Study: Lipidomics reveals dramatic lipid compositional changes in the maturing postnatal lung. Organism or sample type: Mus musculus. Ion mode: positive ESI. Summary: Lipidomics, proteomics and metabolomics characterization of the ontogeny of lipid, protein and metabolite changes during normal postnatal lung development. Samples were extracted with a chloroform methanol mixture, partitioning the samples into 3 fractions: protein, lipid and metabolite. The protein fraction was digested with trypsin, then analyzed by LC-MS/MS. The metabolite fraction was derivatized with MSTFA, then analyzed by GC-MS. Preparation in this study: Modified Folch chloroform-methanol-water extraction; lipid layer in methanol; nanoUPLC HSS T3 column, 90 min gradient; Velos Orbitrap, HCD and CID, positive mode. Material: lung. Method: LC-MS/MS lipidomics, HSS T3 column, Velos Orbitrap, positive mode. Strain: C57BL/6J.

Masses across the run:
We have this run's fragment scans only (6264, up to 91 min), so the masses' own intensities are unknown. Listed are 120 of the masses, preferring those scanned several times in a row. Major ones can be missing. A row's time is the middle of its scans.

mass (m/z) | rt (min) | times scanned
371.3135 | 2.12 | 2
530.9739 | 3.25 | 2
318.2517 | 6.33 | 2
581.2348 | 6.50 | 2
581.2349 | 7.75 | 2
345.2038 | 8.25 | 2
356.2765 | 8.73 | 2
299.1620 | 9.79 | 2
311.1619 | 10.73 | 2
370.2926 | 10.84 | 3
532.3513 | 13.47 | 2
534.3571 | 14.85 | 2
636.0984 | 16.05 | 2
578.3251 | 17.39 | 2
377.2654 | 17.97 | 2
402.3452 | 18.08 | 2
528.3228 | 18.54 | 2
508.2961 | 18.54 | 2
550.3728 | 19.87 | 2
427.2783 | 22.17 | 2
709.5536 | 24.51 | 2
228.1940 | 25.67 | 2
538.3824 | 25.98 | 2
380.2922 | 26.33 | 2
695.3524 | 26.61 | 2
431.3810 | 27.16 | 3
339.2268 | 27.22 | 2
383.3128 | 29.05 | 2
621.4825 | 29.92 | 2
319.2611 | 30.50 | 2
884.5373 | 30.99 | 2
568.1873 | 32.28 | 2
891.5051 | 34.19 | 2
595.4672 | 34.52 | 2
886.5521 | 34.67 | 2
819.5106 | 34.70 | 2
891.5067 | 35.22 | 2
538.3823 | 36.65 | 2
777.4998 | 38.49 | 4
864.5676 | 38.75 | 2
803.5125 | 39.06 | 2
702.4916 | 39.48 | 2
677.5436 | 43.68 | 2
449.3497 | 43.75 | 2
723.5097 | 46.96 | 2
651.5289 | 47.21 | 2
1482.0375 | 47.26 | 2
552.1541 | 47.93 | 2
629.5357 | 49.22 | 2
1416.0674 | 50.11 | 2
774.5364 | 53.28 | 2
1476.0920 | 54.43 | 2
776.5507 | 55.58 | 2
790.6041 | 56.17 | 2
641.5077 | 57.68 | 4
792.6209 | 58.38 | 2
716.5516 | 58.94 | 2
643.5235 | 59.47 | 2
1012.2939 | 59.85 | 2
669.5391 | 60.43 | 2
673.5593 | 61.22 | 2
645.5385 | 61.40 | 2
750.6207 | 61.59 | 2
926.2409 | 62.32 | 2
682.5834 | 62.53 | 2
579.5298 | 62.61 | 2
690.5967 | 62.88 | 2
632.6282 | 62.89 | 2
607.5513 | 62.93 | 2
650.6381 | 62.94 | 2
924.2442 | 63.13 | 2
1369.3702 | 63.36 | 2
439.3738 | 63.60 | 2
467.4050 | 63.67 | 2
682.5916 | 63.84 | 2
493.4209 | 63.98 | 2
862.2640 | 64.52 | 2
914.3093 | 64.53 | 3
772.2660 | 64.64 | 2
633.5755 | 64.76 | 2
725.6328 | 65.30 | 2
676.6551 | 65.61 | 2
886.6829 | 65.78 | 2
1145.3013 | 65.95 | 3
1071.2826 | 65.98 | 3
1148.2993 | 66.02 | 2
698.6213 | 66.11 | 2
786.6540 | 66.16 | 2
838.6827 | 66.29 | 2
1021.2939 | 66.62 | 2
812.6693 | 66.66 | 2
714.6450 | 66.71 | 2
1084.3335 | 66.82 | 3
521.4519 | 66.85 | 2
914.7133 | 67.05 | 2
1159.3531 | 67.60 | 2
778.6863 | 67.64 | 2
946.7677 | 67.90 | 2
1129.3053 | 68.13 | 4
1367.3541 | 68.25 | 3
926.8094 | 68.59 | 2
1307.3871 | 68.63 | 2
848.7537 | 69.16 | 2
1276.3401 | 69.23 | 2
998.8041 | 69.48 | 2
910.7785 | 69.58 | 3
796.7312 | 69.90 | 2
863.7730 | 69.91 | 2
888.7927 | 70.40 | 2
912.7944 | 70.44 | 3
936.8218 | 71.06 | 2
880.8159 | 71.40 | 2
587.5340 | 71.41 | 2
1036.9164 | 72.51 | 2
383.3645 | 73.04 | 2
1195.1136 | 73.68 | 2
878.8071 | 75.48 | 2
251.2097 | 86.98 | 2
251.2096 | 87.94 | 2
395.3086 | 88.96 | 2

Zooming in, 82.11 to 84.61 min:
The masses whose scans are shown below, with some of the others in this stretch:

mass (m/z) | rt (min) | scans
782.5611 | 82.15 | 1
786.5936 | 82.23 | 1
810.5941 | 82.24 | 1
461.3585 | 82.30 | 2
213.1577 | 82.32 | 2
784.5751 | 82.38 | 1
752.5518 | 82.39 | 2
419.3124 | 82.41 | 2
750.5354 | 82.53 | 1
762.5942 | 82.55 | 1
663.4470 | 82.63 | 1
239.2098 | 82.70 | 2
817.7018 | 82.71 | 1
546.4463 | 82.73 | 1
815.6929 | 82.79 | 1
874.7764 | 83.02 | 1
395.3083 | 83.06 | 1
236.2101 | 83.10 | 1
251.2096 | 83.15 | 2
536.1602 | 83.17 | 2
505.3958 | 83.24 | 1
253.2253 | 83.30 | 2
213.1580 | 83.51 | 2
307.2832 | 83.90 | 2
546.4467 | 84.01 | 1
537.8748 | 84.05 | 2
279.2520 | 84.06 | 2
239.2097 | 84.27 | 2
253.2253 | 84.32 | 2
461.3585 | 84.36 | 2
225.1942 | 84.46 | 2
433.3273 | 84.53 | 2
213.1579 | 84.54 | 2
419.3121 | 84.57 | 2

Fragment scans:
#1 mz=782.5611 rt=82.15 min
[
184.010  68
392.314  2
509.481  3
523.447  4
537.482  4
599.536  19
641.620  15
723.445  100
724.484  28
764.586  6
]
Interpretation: Best ion formula, uncertain: C44H81NO8P+.

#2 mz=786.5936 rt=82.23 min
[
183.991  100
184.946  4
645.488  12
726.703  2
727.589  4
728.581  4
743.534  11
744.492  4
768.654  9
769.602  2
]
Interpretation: Best ion formula, uncertain: C44H85NO8P+. This scan alone may not settle the call.
Peaks: 183.991 = C7H5O4P+•; 184.946 = C2H2O8P+

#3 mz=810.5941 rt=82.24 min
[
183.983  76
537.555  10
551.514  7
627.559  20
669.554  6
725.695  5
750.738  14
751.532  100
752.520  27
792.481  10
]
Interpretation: Best ion formula, uncertain: C46H85NO8P+. This scan alone may not settle the call.

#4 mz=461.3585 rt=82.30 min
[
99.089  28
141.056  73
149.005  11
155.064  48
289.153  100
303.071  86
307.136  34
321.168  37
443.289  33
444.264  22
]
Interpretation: Best ion formula, uncertain: C29H49O4+. This scan alone may not settle the call. Much of the strong signal is not assigned to this ion.

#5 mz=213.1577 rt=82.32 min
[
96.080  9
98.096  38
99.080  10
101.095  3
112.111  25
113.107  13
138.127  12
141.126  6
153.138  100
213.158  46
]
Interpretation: Ion formula C11H21N2O2+; adduct and structure open.
Peaks: 96.080 = C6H10N+; 98.096 = C6H12N+; 99.080 = C6H11O+; 112.111 = C7H14N+; 113.107 = C6H13N2+; 138.127 = C9H16N+ loss of C2H5NO2; 141.126 = C9H17O+ loss of C2H4N2O; 153.138 = C9H17N2+ loss of C2H4O2; 213.158 = C11H21N2O2+ precursor

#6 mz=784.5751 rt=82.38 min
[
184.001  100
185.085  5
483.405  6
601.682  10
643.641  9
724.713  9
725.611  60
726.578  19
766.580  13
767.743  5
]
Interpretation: Best ion formula, uncertain: C42H84NNaO8P+. Another ion of the same compound would help confirm this.

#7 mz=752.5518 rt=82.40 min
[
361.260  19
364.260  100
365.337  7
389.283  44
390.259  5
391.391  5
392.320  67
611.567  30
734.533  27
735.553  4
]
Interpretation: Best ion formula, uncertain: C43H79NO7P+. Class: Glycerophospholipids.
Peaks: 361.260 = C22H35NO3+•; 389.283 = C28H37O+; 391.391 = C27H51O+

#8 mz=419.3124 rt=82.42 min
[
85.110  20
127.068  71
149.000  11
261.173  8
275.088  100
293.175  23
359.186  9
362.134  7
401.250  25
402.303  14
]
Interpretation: Best ion formula, uncertain: C26H43O4+. This scan alone may not settle the call. Much of the strong signal is not assigned to this ion.

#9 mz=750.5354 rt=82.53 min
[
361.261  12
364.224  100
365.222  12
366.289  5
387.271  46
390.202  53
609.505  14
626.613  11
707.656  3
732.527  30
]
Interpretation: Best ion formula, uncertain: C43H77NO7P+. This scan alone may not settle the call.
Peaks: 365.222 = C21H34O3P+; 732.527 = C43H75NO6P+ loss of H2O

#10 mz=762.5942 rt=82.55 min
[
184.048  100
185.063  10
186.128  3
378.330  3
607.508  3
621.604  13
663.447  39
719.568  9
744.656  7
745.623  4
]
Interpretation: Best ion formula, uncertain: C42H85NO8P+. Class: Glycerophospholipids.

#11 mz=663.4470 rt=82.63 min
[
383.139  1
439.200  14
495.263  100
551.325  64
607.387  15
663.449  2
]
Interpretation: Likely Tris(2,4-di-tert-butylphenyl)phosphate, CC(C)(C)c1ccc(OP(=O)(Oc2ccc(C(C)(C)C)cc2C(C)(C)C)Oc2ccc(C(C)(C)C)cc2C(C)(C)C)c(C(C)(C)C)c1 or a close isomer (C42H63O4P, [M+H]+). Class: Organic phosphoric acids and derivatives.
Peaks: 439.200 = C26H32O4P+; 495.263 = C30H40O4P+; 551.325 = C34H48O4P+; 607.387 = C38H56O4P+ loss of C4H8; 663.449 = C42H64O4P+ precursor
Ranked candidates for C42H63O4P [M+H]+: 40% Tris(2,4-di-tert-butylphenyl)phosphate, CC(C)(C)c1ccc(OP(=O)(Oc2ccc(C(C)(C)C)cc2C(C)(C)C)Oc2ccc(C(C)(C)C)cc2C(C)(C)C)c(C(C)(C)C)c1; 4% tris(3,5-ditert-butylphenyl) phosphate, CC(C)(C)c1cc(OP(=O)(Oc2cc(C(C)(C)C)cc(C(C)(C)C)c2)Oc2cc(C(C)(C)C)cc(C(C)(C)C)c2)cc(C(C)(C)C)c1; 56% not listed

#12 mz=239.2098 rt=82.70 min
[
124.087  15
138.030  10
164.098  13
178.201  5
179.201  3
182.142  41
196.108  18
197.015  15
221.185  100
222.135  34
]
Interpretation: Ion formula C14H27N2O+; adduct and structure open. This scan alone may not settle the call. Much of the strong signal is not assigned to this ion.

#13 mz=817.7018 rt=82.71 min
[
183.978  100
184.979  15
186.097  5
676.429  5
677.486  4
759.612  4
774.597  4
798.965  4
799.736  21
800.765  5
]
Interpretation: Best ion formula, uncertain: C47H96N2O6P+. What was isolated is the M+2 isotope of that ion.

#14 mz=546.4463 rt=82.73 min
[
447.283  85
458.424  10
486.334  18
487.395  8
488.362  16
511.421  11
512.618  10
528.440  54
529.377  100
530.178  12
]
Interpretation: Best ion formula, uncertain: C34H60NO4+. Much of the strong signal is not assigned to this ion.

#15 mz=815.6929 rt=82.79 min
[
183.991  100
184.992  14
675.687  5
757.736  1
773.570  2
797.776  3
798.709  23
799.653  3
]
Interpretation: A weak lead: SM 42:1;O2, C47H96N2O6P, [M]+.
Peaks: 183.991 = C7H5O4P+•

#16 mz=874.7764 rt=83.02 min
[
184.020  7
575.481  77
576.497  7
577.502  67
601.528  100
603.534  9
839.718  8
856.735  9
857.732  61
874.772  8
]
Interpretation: Best ion formula, uncertain: C55H104NO6+.

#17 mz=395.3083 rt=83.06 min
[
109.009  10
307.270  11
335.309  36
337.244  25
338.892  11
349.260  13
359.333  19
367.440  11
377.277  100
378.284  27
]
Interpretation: Losses from the precursor: NH3 to 378.284, HCl to 359.333.

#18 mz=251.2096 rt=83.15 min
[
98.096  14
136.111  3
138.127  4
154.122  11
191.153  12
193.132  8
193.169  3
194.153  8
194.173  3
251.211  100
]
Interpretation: Formula C15H26N2O ([M+H]+), rings plus double bonds: 4. No structure assigned.
Peaks: 98.096 = C6H12N+; 136.111 = C9H14N+; 138.127 = C9H16N+; 154.122 = C9H16NO+ loss of C6H11N; 191.153 = C12H19N2+ loss of C3H8O; 193.132 = C11H17N2O+ loss of C4H10; 193.169 = C12H21N2+ loss of C3H6O; 194.153 = C12H20NO+ loss of C3H7N; 251.211 = C15H27N2O+ precursor

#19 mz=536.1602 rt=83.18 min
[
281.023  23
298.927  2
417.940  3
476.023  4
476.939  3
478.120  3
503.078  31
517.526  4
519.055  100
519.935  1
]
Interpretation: Likely siloxane background ion. This scan alone may not settle the call.

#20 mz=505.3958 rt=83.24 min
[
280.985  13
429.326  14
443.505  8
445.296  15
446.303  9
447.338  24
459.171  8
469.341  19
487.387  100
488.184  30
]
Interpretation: Best ion formula, uncertain: C30H53N2O4+.

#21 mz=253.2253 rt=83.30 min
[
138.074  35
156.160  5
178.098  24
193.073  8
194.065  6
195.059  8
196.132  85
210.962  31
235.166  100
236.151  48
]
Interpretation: Ion formula C15H29N2O+; adduct and structure open. This scan alone may not settle the call. Much of the strong signal is not assigned to this ion.

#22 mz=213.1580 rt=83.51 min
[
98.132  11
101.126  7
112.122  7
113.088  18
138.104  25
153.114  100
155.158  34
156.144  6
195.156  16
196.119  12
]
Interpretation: Best ion formula, uncertain: C11H21N2O2+.

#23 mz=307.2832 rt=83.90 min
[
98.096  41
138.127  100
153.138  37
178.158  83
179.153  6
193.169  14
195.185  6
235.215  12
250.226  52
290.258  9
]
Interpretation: C18H35N4+; most likely C18H34N4 as [M+H]+. No structure assigned.
Peaks: 98.096 = C6H12N+; 138.127 = C9H16N+; 153.138 = C9H17N2+; 178.158 = C12H20N+; 179.153 = C11H19N2+; 193.169 = C12H21N2+; 195.185 = C12H23N2+; 235.215 = C15H27N2+ loss of C3H8N2; 250.226 = C15H28N3+ loss of C3H7N; 290.258 = C18H32N3+ loss of NH3
Ranked candidates for C18H34N4 [M+H]+: 22% CC1(C)CC(=NN=C2CC(C)(C)NC(C)(C)C2)CC(C)(C)N1; 9% CCC1CC(=NN=C2CC(C)(C)NC(C)(C)C2)CC(C)(C)N1; 69% not listed

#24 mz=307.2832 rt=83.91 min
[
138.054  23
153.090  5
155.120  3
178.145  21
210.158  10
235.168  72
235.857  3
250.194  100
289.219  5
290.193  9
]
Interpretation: Ion formula C18H35N4+; adduct and structure open. This scan alone may not settle the call. Much of the strong signal is not assigned to this ion.

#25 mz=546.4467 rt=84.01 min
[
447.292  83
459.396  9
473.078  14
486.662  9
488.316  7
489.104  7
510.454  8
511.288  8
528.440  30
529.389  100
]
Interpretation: Best ion formula, uncertain: C34H60NO4+. Much of the strong signal is not assigned to this ion.

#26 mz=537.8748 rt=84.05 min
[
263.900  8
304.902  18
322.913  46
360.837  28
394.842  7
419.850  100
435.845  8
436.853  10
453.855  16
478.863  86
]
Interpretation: Likely inorganic or metal-containing ion.

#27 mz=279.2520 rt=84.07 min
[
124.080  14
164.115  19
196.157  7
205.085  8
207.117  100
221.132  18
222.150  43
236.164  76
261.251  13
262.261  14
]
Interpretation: Best ion formula, uncertain: C16H31N4+. This scan alone may not settle the call. Much of the strong signal is not assigned to this ion.

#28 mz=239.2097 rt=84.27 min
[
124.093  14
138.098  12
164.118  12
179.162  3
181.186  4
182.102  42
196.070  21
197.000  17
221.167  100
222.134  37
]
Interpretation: Ion formula C14H27N2O+; adduct and structure open. This scan alone may not settle the call. Much of the strong signal is not assigned to this ion.

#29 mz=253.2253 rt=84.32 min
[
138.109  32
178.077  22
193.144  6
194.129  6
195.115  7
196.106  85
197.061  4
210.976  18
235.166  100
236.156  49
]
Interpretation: Ion formula C15H29N2O+; adduct and structure open. This scan alone may not settle the call. Much of the strong signal is not assigned to this ion.

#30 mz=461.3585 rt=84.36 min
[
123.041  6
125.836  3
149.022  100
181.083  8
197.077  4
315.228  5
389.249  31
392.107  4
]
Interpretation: C29H49O4+; most likely C29H48O4 as [M+H]+. No structure assigned.
Peaks: 149.022 = C8H5O3+
Ranked candidates for C29H48O4 [M+H]+: 20% 1-O-decyl 2-O-undecyl benzene-1,2-dicarboxylate, CCCCCCCCCCCOC(=O)c1ccccc1C(=O)OCCCCCCCCCC; 7% 2-henicosoxycarbonylbenzoic acid, CCCCCCCCCCCCCCCCCCCCCOC(=O)c1ccccc1C(=O)O; 73% not listed

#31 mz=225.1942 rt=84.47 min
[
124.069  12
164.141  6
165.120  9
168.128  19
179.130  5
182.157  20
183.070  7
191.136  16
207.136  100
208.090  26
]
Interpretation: Ion formula C13H25N2O+; adduct and structure open. This scan alone may not settle the call. Much of the strong signal is not assigned to this ion.

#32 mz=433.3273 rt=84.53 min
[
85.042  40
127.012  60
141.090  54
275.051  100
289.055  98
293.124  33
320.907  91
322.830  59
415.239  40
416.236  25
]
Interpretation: Best ion formula, uncertain: C27H45O4+. Much of the strong signal is not assigned to this ion.

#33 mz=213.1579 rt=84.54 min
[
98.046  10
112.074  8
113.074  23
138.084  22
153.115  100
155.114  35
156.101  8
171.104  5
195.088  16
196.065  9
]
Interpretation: Best ion formula, uncertain: C11H21N2O2+.

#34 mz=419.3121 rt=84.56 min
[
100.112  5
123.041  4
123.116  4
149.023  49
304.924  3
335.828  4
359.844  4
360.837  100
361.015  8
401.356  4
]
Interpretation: C26H43O4+; most likely C26H42O4 as [M+H]+. No structure assigned. Much of the strong signal is not assigned to this ion.

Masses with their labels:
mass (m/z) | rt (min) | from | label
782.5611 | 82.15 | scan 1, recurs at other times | tentatively C44H81NO8P+ (perhaps background, or a peak's tail)
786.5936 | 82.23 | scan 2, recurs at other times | tentatively C44H85NO8P+ (perhaps background, or a peak's tail)
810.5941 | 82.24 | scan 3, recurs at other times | tentatively C46H85NO8P+ (perhaps background, or a peak's tail)
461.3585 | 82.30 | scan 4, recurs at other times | tentatively C29H49O4+ (the spectrum may be mixed) (perhaps background, or a peak's tail)
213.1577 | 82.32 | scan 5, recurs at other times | C11H21N2O2+ (perhaps background, or a peak's tail)
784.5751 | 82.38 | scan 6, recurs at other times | tentatively C42H84NNaO8P+ (perhaps background, or a peak's tail)
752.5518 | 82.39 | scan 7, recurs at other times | tentatively C43H79NO7P+ (perhaps background, or a peak's tail)
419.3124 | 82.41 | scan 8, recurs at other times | tentatively C26H43O4+ (the spectrum may be mixed) (perhaps background, or a peak's tail)
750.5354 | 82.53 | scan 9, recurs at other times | tentatively C43H77NO7P+ (perhaps background, or a peak's tail)
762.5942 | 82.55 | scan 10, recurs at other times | tentatively C42H85NO8P+ (perhaps background, or a peak's tail)
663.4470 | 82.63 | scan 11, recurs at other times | likely Tris(2,4-di-tert-butylphenyl)phosphate or an isomer, C42H63O4P [M+H]+, usually a lab contaminant (perhaps background, or a peak's tail)
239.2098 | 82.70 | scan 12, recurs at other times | probably C14H27N2O+ (the spectrum may be mixed) (perhaps background, or a peak's tail)
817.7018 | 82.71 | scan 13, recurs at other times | perhaps an isotope peak of C47H96N2O6P+ (perhaps background, or a peak's tail)
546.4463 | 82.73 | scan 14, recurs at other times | tentatively C34H60NO4+ (the spectrum may be mixed) (perhaps background, or a peak's tail)
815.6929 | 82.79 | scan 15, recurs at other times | tentatively SM 42:1;O2, C47H96N2O6P [M]+ (perhaps background, or a peak's tail)
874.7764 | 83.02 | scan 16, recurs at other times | tentatively C55H104NO6+ (perhaps background, or a peak's tail)
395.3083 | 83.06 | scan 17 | unknown
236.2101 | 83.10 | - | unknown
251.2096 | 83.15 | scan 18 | probably C15H26N2O [M+H]+
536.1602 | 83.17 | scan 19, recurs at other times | probably a siloxane background ion (perhaps background, or a peak's tail)
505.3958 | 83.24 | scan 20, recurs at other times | tentatively C30H53N2O4+ (perhaps background, or a peak's tail)
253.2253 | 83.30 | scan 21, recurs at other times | probably C15H29N2O+ (the spectrum may be mixed) (perhaps background, or a peak's tail)
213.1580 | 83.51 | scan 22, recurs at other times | tentatively C11H21N2O2+ (perhaps background, or a peak's tail)
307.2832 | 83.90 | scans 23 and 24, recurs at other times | probably C18H34N4 [M+H]+ (perhaps background, or a peak's tail)
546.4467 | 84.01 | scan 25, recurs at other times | tentatively C34H60NO4+ (the spectrum may be mixed) (perhaps background, or a peak's tail)
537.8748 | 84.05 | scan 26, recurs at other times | probably an inorganic or metal-containing ion (perhaps background, or a peak's tail)
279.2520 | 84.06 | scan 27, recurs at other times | tentatively C16H31N4+ (the spectrum may be mixed) (perhaps background, or a peak's tail)
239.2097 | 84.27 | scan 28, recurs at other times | probably C14H27N2O+ (the spectrum may be mixed) (perhaps background, or a peak's tail)
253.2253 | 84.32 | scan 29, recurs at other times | probably C15H29N2O+ (the spectrum may be mixed) (perhaps background, or a peak's tail)
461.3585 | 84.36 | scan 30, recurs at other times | probably C29H48O4 [M+H]+ (perhaps background, or a peak's tail)
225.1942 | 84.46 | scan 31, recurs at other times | probably C13H25N2O+ (the spectrum may be mixed) (perhaps background, or a peak's tail)
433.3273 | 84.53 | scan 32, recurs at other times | tentatively C27H45O4+ (the spectrum may be mixed) (perhaps background, or a peak's tail)
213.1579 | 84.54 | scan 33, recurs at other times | tentatively C11H21N2O2+ (perhaps background, or a peak's tail)
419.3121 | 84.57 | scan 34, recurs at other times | probably C26H42O4 [M+H]+ (the spectrum may be mixed) (perhaps background, or a peak's tail)